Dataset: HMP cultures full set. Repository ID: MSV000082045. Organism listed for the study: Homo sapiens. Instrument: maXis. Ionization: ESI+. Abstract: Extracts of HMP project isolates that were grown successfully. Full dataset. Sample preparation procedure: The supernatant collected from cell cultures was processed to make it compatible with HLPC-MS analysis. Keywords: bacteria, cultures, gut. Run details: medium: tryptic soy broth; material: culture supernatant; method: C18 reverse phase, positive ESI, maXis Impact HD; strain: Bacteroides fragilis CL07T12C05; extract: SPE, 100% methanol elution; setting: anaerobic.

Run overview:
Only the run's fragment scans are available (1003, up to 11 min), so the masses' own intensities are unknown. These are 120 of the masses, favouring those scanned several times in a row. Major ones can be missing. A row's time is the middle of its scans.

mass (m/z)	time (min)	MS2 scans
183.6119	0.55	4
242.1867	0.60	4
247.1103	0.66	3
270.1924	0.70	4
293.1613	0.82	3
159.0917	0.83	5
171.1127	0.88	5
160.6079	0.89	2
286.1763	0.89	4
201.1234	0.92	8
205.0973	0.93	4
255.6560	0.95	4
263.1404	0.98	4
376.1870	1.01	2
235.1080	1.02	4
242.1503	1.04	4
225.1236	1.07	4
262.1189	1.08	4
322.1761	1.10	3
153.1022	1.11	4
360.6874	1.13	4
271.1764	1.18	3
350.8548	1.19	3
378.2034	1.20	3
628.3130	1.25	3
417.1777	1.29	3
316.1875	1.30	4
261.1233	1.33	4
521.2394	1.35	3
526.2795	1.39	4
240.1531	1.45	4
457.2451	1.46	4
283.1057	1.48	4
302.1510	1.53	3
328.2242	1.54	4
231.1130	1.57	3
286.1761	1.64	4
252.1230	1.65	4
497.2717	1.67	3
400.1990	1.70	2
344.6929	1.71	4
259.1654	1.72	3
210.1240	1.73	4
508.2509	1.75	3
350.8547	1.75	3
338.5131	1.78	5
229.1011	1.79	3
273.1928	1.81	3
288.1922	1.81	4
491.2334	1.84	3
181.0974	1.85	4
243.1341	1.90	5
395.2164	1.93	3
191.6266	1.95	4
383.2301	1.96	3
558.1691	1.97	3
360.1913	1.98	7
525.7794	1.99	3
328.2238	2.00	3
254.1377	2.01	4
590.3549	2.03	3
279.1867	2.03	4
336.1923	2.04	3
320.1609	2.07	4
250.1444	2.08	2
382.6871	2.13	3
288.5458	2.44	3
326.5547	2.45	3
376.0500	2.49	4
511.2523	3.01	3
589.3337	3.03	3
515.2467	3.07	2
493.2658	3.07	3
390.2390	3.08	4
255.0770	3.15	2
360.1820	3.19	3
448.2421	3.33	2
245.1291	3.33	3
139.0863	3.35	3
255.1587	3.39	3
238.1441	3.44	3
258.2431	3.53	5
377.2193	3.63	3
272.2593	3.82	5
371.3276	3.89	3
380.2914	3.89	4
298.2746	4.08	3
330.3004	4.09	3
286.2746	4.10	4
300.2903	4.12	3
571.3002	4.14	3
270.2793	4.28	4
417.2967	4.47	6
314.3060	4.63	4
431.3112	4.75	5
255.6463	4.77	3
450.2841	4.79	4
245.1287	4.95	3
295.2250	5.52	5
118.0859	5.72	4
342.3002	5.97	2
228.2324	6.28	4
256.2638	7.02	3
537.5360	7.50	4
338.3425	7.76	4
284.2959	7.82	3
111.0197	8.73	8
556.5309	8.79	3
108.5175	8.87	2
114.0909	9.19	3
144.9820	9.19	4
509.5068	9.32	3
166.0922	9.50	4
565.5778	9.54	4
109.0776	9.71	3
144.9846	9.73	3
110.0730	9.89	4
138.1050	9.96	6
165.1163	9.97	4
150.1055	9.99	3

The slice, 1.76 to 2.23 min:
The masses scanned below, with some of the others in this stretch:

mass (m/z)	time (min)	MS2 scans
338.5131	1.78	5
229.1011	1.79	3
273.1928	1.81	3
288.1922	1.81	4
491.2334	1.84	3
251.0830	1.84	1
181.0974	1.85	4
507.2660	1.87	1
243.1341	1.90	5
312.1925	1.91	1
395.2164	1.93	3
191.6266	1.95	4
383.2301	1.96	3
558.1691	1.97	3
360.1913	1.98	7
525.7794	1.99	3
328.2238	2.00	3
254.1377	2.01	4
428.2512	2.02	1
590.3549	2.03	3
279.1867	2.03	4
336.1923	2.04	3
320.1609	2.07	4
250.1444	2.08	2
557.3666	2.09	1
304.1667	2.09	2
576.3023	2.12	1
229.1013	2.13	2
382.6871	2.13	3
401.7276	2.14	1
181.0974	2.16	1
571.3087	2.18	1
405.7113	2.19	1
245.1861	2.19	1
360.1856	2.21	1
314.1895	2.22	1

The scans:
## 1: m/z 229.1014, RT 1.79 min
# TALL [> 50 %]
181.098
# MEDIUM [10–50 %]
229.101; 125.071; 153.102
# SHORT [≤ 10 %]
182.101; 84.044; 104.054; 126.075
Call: [M+H]+ of C10H16N2O2S; a weak lead is cyclo(methionylpropyl), CSCCC1NC(=O)C2CCCN2C1=O or something close to it.
Assigned peaks: m/z 125.071 C6H9N2O+; m/z 153.102 C8H13N2O+ (loss of C2H4OS); m/z 181.098 C9H13N2O2+ (loss of CH4S); m/z 229.101 C10H17N2O2S+ precursor

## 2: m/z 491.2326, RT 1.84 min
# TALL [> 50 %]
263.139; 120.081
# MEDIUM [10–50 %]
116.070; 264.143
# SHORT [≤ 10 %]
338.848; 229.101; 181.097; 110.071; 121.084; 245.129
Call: Likely formula C24H34N4O5S ([M+H]+, ion C24H35N4O5S+). Likely class: Polypeptides.
Assigned peaks: m/z 110.071 C5H8N3+; m/z 116.070 C5H10NO2+; m/z 120.081 C8H10N+; m/z 181.097 C9H13N2O2+; m/z 263.139 C14H19N2O3+
Possible structures for C24H34N4O5S [M+H]+ (probability): CSCCC(NC(=O)C1CCCN1)C(=O)NC(Cc1ccccc1)C(=O)N1CCCC1C(=O)O (in silico) (15%); not listed (85%)

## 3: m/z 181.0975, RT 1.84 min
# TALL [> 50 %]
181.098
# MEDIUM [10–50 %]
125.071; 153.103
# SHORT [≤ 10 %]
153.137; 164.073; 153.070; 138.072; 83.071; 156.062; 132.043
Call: Best ion formula, uncertain: C9H13N2O2+. Possibly formed in the source.
Assigned peaks: m/z 125.071 C6H9N2O+ (loss of C3H4O); m/z 132.043 C8H6NO+; m/z 153.103 C8H13N2O+ (loss of CO); m/z 181.098 C9H13N2O2+ precursor

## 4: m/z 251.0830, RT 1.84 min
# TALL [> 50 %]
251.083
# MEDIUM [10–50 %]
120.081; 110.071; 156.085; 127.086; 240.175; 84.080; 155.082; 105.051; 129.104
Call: Elutes with scan 1, and the two masses fit one molecule, C10H16N2O2S, as [M+H]+ there and [M+Na]+ here. So this ion is probably C10H16N2NaO2S+.

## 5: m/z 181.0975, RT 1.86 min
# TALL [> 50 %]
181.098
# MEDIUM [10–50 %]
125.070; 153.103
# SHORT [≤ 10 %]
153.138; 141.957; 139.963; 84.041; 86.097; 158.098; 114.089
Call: Ion formula C9H13N2O2+; adduct and structure open. This scan alone may not settle the call.
Assigned peaks: m/z 125.070 C6H9N2O+ (loss of C3H4O); m/z 181.098 C9H13N2O2+ precursor

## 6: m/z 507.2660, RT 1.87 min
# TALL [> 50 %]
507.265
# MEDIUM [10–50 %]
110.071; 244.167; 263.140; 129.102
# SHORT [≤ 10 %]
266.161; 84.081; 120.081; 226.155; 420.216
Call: Low-mass fragments fit 120.081 C8H10N+, 84.081 C5H10N+. Often a marker: 120.081 (phenylalanine immonium), 84.081 (lysine or pipecolate immonium); isomers are possible.

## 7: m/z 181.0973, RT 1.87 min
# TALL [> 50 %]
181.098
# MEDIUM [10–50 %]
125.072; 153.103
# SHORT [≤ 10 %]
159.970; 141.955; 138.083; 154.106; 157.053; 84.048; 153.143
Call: Best ion formula, uncertain: C9H13N2O2+. Possibly formed in the source.

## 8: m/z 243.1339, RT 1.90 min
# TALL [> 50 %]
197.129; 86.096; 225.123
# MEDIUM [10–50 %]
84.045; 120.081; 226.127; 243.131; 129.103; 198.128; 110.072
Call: Likely formula C11H18N2O4 ([M+H]+, ion C11H19N2O4+).
Assigned peaks: m/z 84.045 C4H6NO+; m/z 86.096 C5H12N+; m/z 120.081 C8H10N+; m/z 129.103 C6H13N2O+; m/z 197.129 C10H17N2O2+ (loss of CH2O2); m/z 225.123 C11H17N2O3+ (loss of H2O); m/z 243.131 C11H19N2O4+ precursor
Possible structures for C11H18N2O4 [M+H]+ (probability): CC(C)CC1NC(=O)C(CCC(=O)O)NC1=O (38%); Pyroglutamylleucine, CC(C)CC(NC(=O)C1CCC(=O)N1)C(=O)O (6%); 3-(5-butan-2-yl-3,6-dioxopiperazin-2-yl)propanoic acid, CCC(C)C1NC(=O)C(CCC(=O)O)NC1=O (6%); not listed (50%)

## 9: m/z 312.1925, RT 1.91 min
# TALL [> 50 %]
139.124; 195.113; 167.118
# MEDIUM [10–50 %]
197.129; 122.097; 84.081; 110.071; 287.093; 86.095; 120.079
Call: Low-mass fragments fit 167.118 C9H15N2O+, 139.124 C8H15N2+, 122.097 C8H12N+, 84.081 C5H10N+. Often a marker: 84.081 (lysine or pipecolate immonium); isomers are possible. Tentative formulas, best first: C15H26N3O4+, score 0.14.

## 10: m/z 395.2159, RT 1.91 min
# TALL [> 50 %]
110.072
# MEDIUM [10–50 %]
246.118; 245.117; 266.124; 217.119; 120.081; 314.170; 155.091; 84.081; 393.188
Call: Low-mass fragments fit 120.081 C8H10N+, 84.081 C5H10N+. Often a marker: 120.081 (phenylalanine immonium), 84.081 (lysine or pipecolate immonium); isomers are possible.

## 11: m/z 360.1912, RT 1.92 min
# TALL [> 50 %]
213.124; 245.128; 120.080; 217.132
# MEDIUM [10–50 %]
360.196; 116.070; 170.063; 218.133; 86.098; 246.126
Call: Likely formula C19H25N3O4 ([M+H]+, ion C19H26N3O4+).
Assigned peaks: m/z 116.070 C5H10NO2+; m/z 120.080 C8H10N+; m/z 213.124 C10H17N2O3+; m/z 217.132 C13H17N2O+; m/z 245.128 C14H17N2O2+; m/z 246.126 C18H16N+
Possible structures for C19H25N3O4 [M+H]+ (probability): Phe-Pro-Pro, NC(Cc1ccccc1)C(=O)N1CCCC1C(=O)N1CCCC1C(=O)O (38%); Pro-Phe-Pro, O=C(NC(Cc1ccccc1)C(=O)N1CCCC1C(=O)O)C1CCCN1 (16%); not listed (46%)

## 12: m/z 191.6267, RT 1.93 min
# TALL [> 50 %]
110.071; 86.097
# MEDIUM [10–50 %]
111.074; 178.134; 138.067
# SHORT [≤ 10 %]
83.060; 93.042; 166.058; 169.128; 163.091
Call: No annotation.

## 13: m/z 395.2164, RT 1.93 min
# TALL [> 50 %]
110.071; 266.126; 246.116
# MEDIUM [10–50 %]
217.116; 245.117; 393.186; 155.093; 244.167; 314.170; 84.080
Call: Low-mass fragments fit 84.080 C5H10N+. Often a marker: 84.080 (lysine or pipecolate immonium); isomers are possible.

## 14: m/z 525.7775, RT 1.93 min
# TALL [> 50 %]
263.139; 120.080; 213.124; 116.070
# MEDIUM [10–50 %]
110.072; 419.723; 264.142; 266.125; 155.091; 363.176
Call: Low-mass fragments fit 116.070 C5H10NO2+.

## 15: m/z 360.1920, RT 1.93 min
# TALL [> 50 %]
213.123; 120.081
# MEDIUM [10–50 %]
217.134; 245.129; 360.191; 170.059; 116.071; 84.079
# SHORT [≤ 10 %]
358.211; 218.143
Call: [M+H]+ of C19H25N3O4; a weak lead is Phe-Pro-Pro, NC(Cc1ccccc1)C(=O)N1CCCC1C(=O)N1CCCC1C(=O)O or something close to it.
Assigned peaks: m/z 116.071 C5H10NO2+; m/z 120.081 C8H10N+; m/z 170.059 C11H8NO+; m/z 213.123 C10H17N2O3+; m/z 217.134 C13H17N2O+; m/z 245.129 C14H17N2O2+; m/z 360.191 C19H26N3O4+ precursor

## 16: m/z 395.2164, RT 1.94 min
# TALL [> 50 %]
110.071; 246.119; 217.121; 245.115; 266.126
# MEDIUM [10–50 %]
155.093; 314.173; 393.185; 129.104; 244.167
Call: No confident match or formula.

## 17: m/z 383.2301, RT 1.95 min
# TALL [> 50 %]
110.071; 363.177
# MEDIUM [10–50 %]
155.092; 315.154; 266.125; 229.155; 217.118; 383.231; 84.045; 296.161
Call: Likely formula C18H30N4O5 ([M+H]+, ion C18H31N4O5+). This scan alone may not settle the call.
Assigned peaks: m/z 84.045 C4H6NO+; m/z 110.071 C5H8N3+; m/z 155.092 C6H11N4O+; m/z 217.118 C9H17N2O4+; m/z 229.155 C11H21N2O3+; m/z 266.125 C13H18N2O4+•; m/z 383.231 C18H31N4O5+ precursor
Possible structures for C18H30N4O5 [M+H]+ (probability): CC(C)CC(NC(=O)C1CCCN1C(=O)CNC(=O)C1CCCN1)C(=O)O (in silico) (7%); CCC(C)C(NC(=O)C1CCCN1C(=O)CNC(=O)C1CCCN1)C(=O)O (in silico) (6%); not listed (87%)

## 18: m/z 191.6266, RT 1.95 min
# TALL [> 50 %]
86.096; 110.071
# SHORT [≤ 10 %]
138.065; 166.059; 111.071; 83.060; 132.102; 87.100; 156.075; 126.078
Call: No annotation.

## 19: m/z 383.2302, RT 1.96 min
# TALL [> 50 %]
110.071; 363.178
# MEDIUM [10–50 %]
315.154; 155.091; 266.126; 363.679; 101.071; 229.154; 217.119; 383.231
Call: Likely formula C18H30N4O5 ([M+H]+, ion C18H31N4O5+). This scan alone may not settle the call.
Assigned peaks: m/z 101.071 C4H9N2O+; m/z 110.071 C5H8N3+; m/z 155.091 C6H11N4O+; m/z 217.119 C9H17N2O4+; m/z 229.154 C11H21N2O3+; m/z 266.126 C16H16N3O+; m/z 383.231 C18H31N4O5+ precursor
Possible structures for C18H30N4O5 [M+H]+ (probability): CC(C)CC(NC(=O)C1CCCN1C(=O)CNC(=O)C1CCCN1)C(=O)O (in silico) (6%); CCC(C)C(NC(=O)C1CCCN1C(=O)CNC(=O)C1CCCN1)C(=O)O (in silico) (6%); not listed (88%)

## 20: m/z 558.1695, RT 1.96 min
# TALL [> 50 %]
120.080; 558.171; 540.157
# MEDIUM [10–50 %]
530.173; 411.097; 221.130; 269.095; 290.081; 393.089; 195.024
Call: Likely formula C22H31N5O8S2 ([M+H]+, ion C22H32N5O8S2+).
Assigned peaks: m/z 120.080 C8H10N+; m/z 530.173 C21H32N5O7S2+ (loss of CO); m/z 540.157 C22H30N5O7S2+ (loss of H2O); m/z 558.171 C22H32N5O8S2+ precursor

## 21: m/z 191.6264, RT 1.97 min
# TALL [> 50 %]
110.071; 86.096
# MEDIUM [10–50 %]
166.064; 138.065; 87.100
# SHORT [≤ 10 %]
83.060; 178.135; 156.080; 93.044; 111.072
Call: No confident match or formula.

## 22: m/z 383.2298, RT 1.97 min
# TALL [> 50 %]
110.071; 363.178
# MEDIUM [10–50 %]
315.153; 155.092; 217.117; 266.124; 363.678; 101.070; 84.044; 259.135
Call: Likely formula C18H30N4O5 ([M+H]+, ion C18H31N4O5+). This scan alone may not settle the call.
Assigned peaks: m/z 84.044 C4H6NO+; m/z 101.070 C4H9N2O+; m/z 110.071 C5H8N3+; m/z 155.092 C6H11N4O+; m/z 217.117 C9H17N2O4+; m/z 266.124 C13H18N2O4+•
Possible structures for C18H30N4O5 [M+H]+ (probability): CC(C)CC(NC(=O)C1CCCN1C(=O)CNC(=O)C1CCCN1)C(=O)O (in silico) (6%); CCC(C)C(NC(=O)C1CCCN1C(=O)CNC(=O)C1CCCN1)C(=O)O (in silico) (6%); not listed (88%)

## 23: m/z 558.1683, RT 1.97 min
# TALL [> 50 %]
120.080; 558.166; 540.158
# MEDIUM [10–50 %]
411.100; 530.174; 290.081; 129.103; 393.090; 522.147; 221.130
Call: Likely formula C22H31N5O8S2 ([M+H]+, ion C22H32N5O8S2+).
Assigned peaks: m/z 120.080 C8H10N+; m/z 129.103 C6H13N2O+; m/z 522.147 C22H28N5O6S2+ (loss of 2 H2O); m/z 530.174 C21H32N5O7S2+ (loss of CO); m/z 540.158 C22H30N5O7S2+ (loss of H2O); m/z 558.166 C22H32N5O8S2+ precursor

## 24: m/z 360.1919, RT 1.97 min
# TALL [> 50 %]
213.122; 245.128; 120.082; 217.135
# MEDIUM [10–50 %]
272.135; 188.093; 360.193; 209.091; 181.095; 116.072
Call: Likely formula C19H25N3O4 ([M+H]+, ion C19H26N3O4+).
Assigned peaks: m/z 116.072 C5H10NO2+; m/z 120.082 C8H10N+; m/z 181.095 C9H13N2O2+; m/z 188.093 C11H12N2O+•; m/z 209.091 C10H13N2O3+; m/z 213.122 C10H17N2O3+; m/z 217.135 C13H17N2O+; m/z 245.128 C14H17N2O2+; m/z 360.193 C19H26N3O4+ precursor
Possible structures for C19H25N3O4 [M+H]+ (probability): Phe-Pro-Pro, NC(Cc1ccccc1)C(=O)N1CCCC1C(=O)N1CCCC1C(=O)O (38%); Pro-Phe-Pro, O=C(NC(Cc1ccccc1)C(=O)N1CCCC1C(=O)O)C1CCCN1 (17%); not listed (45%)

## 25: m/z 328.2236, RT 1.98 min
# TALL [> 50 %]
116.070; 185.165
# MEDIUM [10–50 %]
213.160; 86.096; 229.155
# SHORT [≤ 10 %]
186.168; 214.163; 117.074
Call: Likely formula C16H29N3O4 ([M+H]+, ion C16H30N3O4+). Likely class: Carboxylic acids and derivatives.
Assigned peaks: m/z 86.096 C5H12N+; m/z 116.070 C5H10NO2+; m/z 185.165 C10H21N2O+; m/z 213.160 C11H21N2O2+; m/z 229.155 C11H21N2O3+ (loss of C5H9NO)
Possible structures for C16H29N3O4 [M+H]+ (probability): Val-Leu-Pro, CC(C)CC(NC(=O)C(N)C(C)C)C(=O)N1CCCC1C(=O)O (29%); Val-Ile-Pro, CCC(C)C(NC(=O)C(N)C(C)C)C(=O)N1CCCC1C(=O)O (14%); Ile-Val-Pro, CCC(C)C(N)C(=O)NC(C(=O)N1CCCC1C(=O)O)C(C)C (6%); Leu-Val-Pro, CC(C)CC(N)C(=O)NC(C(=O)N1CCCC1C(=O)O)C(C)C (5%); not listed (46%)

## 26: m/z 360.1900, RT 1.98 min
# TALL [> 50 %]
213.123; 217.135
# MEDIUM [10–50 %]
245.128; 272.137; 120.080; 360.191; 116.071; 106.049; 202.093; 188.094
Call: Best ion formula, uncertain: C19H26N3O4+.
Assigned peaks: m/z 106.049 C3H8NO3+; m/z 116.071 C5H10NO2+; m/z 120.080 C8H10N+; m/z 188.094 C11H12N2O+•; m/z 213.123 C10H17N2O3+; m/z 217.135 C13H17N2O+; m/z 245.128 C14H17N2O2+; m/z 272.137 C15H18N3O2+ (loss of C4H8O2); m/z 360.191 C19H26N3O4+ precursor
Possible structures for C19H25N3O4 [M+H]+ (probability): Phe-Pro-Pro, NC(Cc1ccccc1)C(=O)N1CCCC1C(=O)N1CCCC1C(=O)O (38%); Pro-Phe-Pro, O=C(NC(Cc1ccccc1)C(=O)N1CCCC1C(=O)O)C1CCCN1 (4%); not listed (58%)

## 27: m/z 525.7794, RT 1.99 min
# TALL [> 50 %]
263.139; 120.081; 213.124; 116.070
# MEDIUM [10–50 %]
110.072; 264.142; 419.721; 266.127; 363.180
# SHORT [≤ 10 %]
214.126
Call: Low-mass fragments fit 120.081 C8H10N+, 116.070 C5H10NO2+. Often a marker: 120.081 (phenylalanine immonium); isomers are possible.

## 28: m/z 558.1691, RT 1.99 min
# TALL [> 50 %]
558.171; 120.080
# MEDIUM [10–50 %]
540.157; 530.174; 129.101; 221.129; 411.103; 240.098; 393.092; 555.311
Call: Likely formula C22H31N5O8S2 ([M+H]+, ion C22H32N5O8S2+).
Assigned peaks: m/z 120.080 C8H10N+; m/z 129.101 C6H13N2O+; m/z 221.129 C12H17N2O2+; m/z 240.098 C10H14N3O4+; m/z 530.174 C21H32N5O7S2+ (loss of CO); m/z 540.157 C22H30N5O7S2+ (loss of H2O); m/z 558.171 C22H32N5O8S2+ precursor

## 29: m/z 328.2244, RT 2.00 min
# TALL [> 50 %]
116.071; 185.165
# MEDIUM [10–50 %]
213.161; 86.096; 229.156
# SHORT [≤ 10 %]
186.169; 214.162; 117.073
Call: Likely formula C16H29N3O4 ([M+H]+, ion C16H30N3O4+).
Assigned peaks: m/z 86.096 C5H12N+; m/z 116.071 C5H10NO2+; m/z 185.165 C10H21N2O+; m/z 213.161 C11H21N2O2+; m/z 229.156 C11H21N2O3+ (loss of C5H9NO)
Possible structures for C16H29N3O4 [M+H]+ (probability): Val-Leu-Pro, CC(C)CC(NC(=O)C(N)C(C)C)C(=O)N1CCCC1C(=O)O (29%); Val-Ile-Pro, CCC(C)C(NC(=O)C(N)C(C)C)C(=O)N1CCCC1C(=O)O (14%); Ile-Val-Pro, CCC(C)C(N)C(=O)NC(C(=O)N1CCCC1C(=O)O)C(C)C (6%); Leu-Val-Pro, CC(C)CC(N)C(=O)NC(C(=O)N1CCCC1C(=O)O)C(C)C (5%); not listed (46%)

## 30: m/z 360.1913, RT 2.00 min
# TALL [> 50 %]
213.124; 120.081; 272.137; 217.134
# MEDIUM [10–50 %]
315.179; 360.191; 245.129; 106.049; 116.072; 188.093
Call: Best ion formula, uncertain: C19H26N3O4+.
Assigned peaks: m/z 106.049 C3H8NO3+; m/z 120.081 C8H10N+; m/z 188.093 C11H12N2O+•; m/z 213.124 C10H17N2O3+; m/z 217.134 C13H17N2O+; m/z 245.129 C14H17N2O2+; m/z 272.137 C15H18N3O2+ (loss of C4H8O2); m/z 360.191 C19H26N3O4+ precursor
Possible structures for C19H25N3O4 [M+H]+ (probability): Phe-Pro-Pro, NC(Cc1ccccc1)C(=O)N1CCCC1C(=O)N1CCCC1C(=O)O (37%); Pro-Phe-Pro, O=C(NC(Cc1ccccc1)C(=O)N1CCCC1C(=O)O)C1CCCN1 (11%); not listed (52%)

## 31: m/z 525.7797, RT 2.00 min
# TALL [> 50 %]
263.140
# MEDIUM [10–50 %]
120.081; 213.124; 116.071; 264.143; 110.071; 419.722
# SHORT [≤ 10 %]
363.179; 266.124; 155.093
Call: Low-mass fragments fit 120.081 C8H10N+, 116.071 C5H10NO2+. Often a marker: 120.081 (phenylalanine immonium); isomers are possible.

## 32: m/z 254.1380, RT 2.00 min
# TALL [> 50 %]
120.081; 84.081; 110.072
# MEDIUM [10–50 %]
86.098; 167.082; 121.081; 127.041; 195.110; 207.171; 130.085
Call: Best ion formula, uncertain: C13H20NO4+.
Assigned peaks: m/z 84.081 C5H10N+; m/z 120.081 C8H10N+; m/z 127.041 C9H5N+•

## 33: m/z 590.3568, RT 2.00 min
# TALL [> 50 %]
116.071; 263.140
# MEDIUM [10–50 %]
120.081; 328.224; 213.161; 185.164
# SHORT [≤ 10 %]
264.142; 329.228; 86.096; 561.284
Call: Low-mass fragments fit 120.081 C8H10N+, 116.071 C5H10NO2+, 86.096 C5H12N+. Often a marker: 120.081 (phenylalanine immonium); isomers are possible.

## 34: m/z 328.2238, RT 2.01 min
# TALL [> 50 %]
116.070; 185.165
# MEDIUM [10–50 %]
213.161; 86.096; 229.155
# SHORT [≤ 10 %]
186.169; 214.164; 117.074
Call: Likely formula C16H29N3O4 ([M+H]+, ion C16H30N3O4+). Likely class: Carboxylic acids and derivatives.
Assigned peaks: m/z 86.096 C5H12N+; m/z 116.070 C5H10NO2+; m/z 185.165 C10H21N2O+; m/z 213.161 C11H21N2O2+; m/z 229.155 C11H21N2O3+ (loss of C5H9NO)
Possible structures for C16H29N3O4 [M+H]+ (probability): Val-Leu-Pro, CC(C)CC(NC(=O)C(N)C(C)C)C(=O)N1CCCC1C(=O)O (29%); Val-Ile-Pro, CCC(C)C(NC(=O)C(N)C(C)C)C(=O)N1CCCC1C(=O)O (14%); Ile-Val-Pro, CCC(C)C(N)C(=O)NC(C(=O)N1CCCC1C(=O)O)C(C)C (6%); Leu-Val-Pro, CC(C)CC(N)C(=O)NC(C(=O)N1CCCC1C(=O)O)C(C)C (5%); not listed (46%)

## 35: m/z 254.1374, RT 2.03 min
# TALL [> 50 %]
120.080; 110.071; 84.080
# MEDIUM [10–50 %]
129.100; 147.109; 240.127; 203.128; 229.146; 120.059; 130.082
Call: Low-mass fragments fit 84.080 C5H10N+. Often a marker: 84.080 (lysine or pipecolate immonium); isomers are possible.

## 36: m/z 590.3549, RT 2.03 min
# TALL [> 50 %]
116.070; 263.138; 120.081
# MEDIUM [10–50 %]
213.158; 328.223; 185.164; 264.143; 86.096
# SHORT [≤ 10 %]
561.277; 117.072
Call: Low-mass fragments fit 120.081 C8H10N+, 116.070 C5H10NO2+, 86.096 C5H12N+. Often a marker: 120.081 (phenylalanine immonium); isomers are possible.

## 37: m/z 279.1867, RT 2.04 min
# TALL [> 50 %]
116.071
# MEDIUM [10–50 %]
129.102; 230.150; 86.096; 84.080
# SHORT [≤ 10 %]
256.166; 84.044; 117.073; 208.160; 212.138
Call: Best ion formula, uncertain: C19H23N2+. This scan alone may not settle the call. Some main peaks are unassigned, so the spectrum may be mixed.

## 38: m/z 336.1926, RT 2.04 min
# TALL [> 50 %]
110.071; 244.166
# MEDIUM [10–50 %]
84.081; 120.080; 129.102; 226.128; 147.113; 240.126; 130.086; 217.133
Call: [M+H]+ of C17H25N3O4; a weak lead is Leu-Phe-Gly, CC(C)CC(N)C(=O)NC(Cc1ccccc1)C(=O)NCC(=O)O or something close to it. This scan alone may not settle the call.
Assigned peaks: m/z 84.081 C5H10N+; m/z 110.071 C5H8N3+; m/z 120.080 C8H10N+; m/z 129.102 C6H13N2O+; m/z 130.086 C6H12NO2+; m/z 147.113 C6H15N2O2+; m/z 217.133 C13H17N2O+; m/z 240.126 C15H16N2O+•; m/z 244.166 C11H22N3O3+ (loss of C6H4O)
Possible structures for C17H25N3O4 [M+H]+ (probability): Leu-Phe-Gly, CC(C)CC(N)C(=O)NC(Cc1ccccc1)C(=O)NCC(=O)O (31%); Ile-Phe-Gly, CCC(C)C(N)C(=O)NC(Cc1ccccc1)C(=O)NCC(=O)O (5%); not listed (64%)

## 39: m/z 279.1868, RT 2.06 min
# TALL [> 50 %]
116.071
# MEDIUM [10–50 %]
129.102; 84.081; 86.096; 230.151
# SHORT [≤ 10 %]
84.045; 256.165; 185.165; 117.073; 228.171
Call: Best ion formula, uncertain: C19H23N2+. This scan alone may not settle the call. Some main peaks are unassigned, so the spectrum may be mixed.

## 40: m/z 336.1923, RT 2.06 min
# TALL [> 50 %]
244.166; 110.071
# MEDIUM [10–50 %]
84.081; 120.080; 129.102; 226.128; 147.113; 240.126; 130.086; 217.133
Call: [M+H]+ of C17H25N3O4; a weak lead is Leu-Phe-Gly, CC(C)CC(N)C(=O)NC(Cc1ccccc1)C(=O)NCC(=O)O or something close to it. This scan alone may not settle the call.
Assigned peaks: m/z 84.081 C5H10N+; m/z 110.071 C5H8N3+; m/z 120.080 C8H10N+; m/z 129.102 C6H13N2O+; m/z 130.086 C6H12NO2+; m/z 147.113 C6H15N2O2+; m/z 217.133 C13H17N2O+; m/z 240.126 C15H16N2O+•; m/z 244.166 C11H22N3O3+ (loss of C6H4O)
Possible structures for C17H25N3O4 [M+H]+ (probability): Leu-Phe-Gly, CC(C)CC(N)C(=O)NC(Cc1ccccc1)C(=O)NCC(=O)O (31%); Ile-Phe-Gly, CCC(C)C(N)C(=O)NC(Cc1ccccc1)C(=O)NCC(=O)O (5%); not listed (64%)

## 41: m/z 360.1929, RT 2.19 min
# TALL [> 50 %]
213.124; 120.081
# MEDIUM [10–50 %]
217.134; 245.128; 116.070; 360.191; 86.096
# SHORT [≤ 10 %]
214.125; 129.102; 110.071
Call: [M+H]+ of C19H25N3O4; probably Phe-Pro-Pro, NC(Cc1ccccc1)C(=O)N1CCCC1C(=O)N1CCCC1C(=O)O or a near isomer. Likely class: Polypeptides.
Assigned peaks: m/z 86.096 C5H12N+; m/z 110.071 C5H8N3+; m/z 116.070 C5H10NO2+; m/z 120.081 C8H10N+; m/z 129.102 C6H13N2O+; m/z 213.124 C10H17N2O3+; m/z 217.134 C13H17N2O+; m/z 245.128 C14H17N2O2+; m/z 360.191 C19H26N3O4+ precursor

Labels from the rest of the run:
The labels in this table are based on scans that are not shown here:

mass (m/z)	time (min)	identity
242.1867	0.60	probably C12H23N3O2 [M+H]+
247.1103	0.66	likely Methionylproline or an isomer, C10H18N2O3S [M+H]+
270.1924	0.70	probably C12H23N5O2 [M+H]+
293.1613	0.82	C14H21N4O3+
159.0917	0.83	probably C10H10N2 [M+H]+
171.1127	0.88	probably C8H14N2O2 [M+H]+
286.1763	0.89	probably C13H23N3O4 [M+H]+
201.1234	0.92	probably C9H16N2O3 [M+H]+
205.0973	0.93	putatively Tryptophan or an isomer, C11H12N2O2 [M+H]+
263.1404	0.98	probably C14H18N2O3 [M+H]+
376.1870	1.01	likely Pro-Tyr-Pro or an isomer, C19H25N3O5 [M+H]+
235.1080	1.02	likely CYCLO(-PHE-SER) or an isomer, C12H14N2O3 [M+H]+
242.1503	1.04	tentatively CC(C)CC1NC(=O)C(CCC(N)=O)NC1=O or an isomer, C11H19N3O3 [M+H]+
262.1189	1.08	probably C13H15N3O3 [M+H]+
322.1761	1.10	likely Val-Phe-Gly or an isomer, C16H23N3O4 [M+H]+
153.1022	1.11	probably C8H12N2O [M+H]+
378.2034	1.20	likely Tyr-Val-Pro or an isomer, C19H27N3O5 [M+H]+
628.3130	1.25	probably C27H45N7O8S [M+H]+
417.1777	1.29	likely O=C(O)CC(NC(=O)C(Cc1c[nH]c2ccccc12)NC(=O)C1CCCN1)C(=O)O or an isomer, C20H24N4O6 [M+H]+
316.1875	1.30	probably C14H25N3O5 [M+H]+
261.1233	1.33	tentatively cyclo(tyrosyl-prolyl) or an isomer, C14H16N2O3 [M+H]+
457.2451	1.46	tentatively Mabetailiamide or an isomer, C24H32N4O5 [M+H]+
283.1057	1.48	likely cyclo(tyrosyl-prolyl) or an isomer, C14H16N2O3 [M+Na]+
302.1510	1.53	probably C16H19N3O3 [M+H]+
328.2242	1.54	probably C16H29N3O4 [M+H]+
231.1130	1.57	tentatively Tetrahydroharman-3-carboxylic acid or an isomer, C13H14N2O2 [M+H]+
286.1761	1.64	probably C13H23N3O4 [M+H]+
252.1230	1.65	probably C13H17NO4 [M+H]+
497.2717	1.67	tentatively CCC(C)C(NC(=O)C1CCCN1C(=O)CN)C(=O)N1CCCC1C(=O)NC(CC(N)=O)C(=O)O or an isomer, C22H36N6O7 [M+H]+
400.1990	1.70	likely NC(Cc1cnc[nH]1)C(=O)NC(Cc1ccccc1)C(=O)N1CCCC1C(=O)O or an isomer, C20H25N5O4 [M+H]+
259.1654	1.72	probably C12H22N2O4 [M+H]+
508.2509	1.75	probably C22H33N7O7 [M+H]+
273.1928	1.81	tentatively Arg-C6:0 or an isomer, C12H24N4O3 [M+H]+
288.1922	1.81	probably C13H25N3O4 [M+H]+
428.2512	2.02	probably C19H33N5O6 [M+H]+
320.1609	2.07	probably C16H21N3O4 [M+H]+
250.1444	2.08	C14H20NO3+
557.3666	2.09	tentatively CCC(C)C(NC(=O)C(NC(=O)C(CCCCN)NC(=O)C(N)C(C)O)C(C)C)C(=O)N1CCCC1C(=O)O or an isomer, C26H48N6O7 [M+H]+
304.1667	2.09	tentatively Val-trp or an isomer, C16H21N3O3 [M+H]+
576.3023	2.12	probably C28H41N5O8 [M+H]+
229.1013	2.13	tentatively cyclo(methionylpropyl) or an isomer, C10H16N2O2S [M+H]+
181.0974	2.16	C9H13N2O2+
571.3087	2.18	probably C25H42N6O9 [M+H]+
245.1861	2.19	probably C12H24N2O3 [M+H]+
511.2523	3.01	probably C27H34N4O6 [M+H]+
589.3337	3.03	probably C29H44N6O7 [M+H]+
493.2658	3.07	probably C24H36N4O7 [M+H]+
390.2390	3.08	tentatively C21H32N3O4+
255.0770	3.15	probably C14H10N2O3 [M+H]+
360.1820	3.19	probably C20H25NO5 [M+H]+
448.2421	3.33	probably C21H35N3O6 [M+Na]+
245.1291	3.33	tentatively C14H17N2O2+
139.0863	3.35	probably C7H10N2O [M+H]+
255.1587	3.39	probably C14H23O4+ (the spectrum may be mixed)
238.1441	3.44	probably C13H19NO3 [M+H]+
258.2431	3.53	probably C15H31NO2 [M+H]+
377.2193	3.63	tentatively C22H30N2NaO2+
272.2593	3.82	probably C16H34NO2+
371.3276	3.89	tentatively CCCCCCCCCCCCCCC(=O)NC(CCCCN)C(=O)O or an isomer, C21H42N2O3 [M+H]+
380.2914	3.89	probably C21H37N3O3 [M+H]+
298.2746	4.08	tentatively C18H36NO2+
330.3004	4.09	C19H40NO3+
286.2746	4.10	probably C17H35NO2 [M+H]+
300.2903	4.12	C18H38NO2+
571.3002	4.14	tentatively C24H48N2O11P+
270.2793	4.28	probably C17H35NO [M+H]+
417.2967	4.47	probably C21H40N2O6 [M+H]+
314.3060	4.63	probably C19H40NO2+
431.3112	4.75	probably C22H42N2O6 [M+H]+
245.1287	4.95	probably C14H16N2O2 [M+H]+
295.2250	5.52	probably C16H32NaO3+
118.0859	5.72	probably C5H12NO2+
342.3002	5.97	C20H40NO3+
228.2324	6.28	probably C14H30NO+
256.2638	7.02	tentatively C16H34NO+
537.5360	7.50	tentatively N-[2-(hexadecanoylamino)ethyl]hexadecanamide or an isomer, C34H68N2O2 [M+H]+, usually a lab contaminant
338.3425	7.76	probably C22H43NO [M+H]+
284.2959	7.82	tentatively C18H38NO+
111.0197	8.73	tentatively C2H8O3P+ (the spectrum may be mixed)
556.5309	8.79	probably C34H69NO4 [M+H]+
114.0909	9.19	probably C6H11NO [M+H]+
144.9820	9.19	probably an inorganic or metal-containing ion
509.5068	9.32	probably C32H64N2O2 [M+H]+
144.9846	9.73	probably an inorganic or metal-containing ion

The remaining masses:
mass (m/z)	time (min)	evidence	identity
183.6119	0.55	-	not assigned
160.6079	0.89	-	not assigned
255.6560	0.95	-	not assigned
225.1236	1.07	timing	probably [M+H-NH3]+ of the molecule that gives 242.1503 (tentatively CC(C)CC1NC(=O)C(CCC(N)=O)NC1=O or an isomer)
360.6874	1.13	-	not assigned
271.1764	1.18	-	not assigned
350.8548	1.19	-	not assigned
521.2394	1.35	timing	probably [2M+H]+ of the molecule that gives 261.1233 (tentatively cyclo(tyrosyl-prolyl) or an isomer)
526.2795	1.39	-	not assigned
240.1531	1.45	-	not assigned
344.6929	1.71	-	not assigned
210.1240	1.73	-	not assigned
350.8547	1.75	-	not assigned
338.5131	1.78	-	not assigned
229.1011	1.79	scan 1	tentatively cyclo(methionylpropyl) or an isomer, C10H16N2O2S [M+H]+
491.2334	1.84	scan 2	probably C24H34N4O5S [M+H]+
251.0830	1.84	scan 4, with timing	probably [M+Na]+ of the molecule that gives 229.1011 (tentatively cyclo(methionylpropyl) or an isomer)
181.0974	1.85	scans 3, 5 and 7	tentatively C9H13N2O2+
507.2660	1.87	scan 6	not assigned
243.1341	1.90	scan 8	probably C11H18N2O4 [M+H]+
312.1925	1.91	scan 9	not assigned
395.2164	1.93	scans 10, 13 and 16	not assigned
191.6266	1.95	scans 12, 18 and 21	not assigned
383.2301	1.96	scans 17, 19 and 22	probably C18H30N4O5 [M+H]+
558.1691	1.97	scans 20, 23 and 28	probably C22H31N5O8S2 [M+H]+
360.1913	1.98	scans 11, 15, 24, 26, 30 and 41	likely Phe-Pro-Pro or an isomer, C19H25N3O4 [M+H]+
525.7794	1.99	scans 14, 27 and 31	not assigned
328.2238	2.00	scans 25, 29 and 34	probably C16H29N3O4 [M+H]+
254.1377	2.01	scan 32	tentatively C13H20NO4+
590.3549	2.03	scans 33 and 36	not assigned
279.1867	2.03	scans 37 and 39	tentatively C19H23N2+ (the spectrum may be mixed)
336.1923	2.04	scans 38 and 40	tentatively Leu-Phe-Gly or an isomer, C17H25N3O4 [M+H]+
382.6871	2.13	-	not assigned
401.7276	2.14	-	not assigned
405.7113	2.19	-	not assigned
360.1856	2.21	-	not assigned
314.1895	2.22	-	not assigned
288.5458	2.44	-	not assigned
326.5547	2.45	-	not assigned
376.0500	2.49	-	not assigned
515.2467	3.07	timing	probably [M+Na]+ of the molecule that gives 493.2658 (C24H36N4O7)
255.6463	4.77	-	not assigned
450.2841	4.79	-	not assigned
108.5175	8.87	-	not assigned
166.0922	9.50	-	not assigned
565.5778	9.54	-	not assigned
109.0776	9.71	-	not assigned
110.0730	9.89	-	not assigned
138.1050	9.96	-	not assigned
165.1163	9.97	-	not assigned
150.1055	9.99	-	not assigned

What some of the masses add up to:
- At 1.04 min, 2 masses probably come from one molecule, tentatively CC(C)CC1NC(=O)C(CCC(N)=O)NC1=O or an isomer (C11H19N3O3): 242.1503 [M+H]+ and 225.1236 [M+H-NH3]+.
- At 1.33 min, 2 masses probably come from one molecule, tentatively cyclo(tyrosyl-prolyl) or an isomer (C14H16N2O3): 261.1233 [M+H]+ and 521.2394 [2M+H]+.
- At 1.79 min, 2 masses probably come from one molecule, tentatively cyclo(methionylpropyl) or an isomer (C10H16N2O2S): 229.1011 [M+H]+ and 251.0830 [M+Na]+.
- At 3.07 min, 2 masses probably come from one molecule, C24H36N4O7: 493.2658 [M+H]+ and 515.2467 [M+Na]+.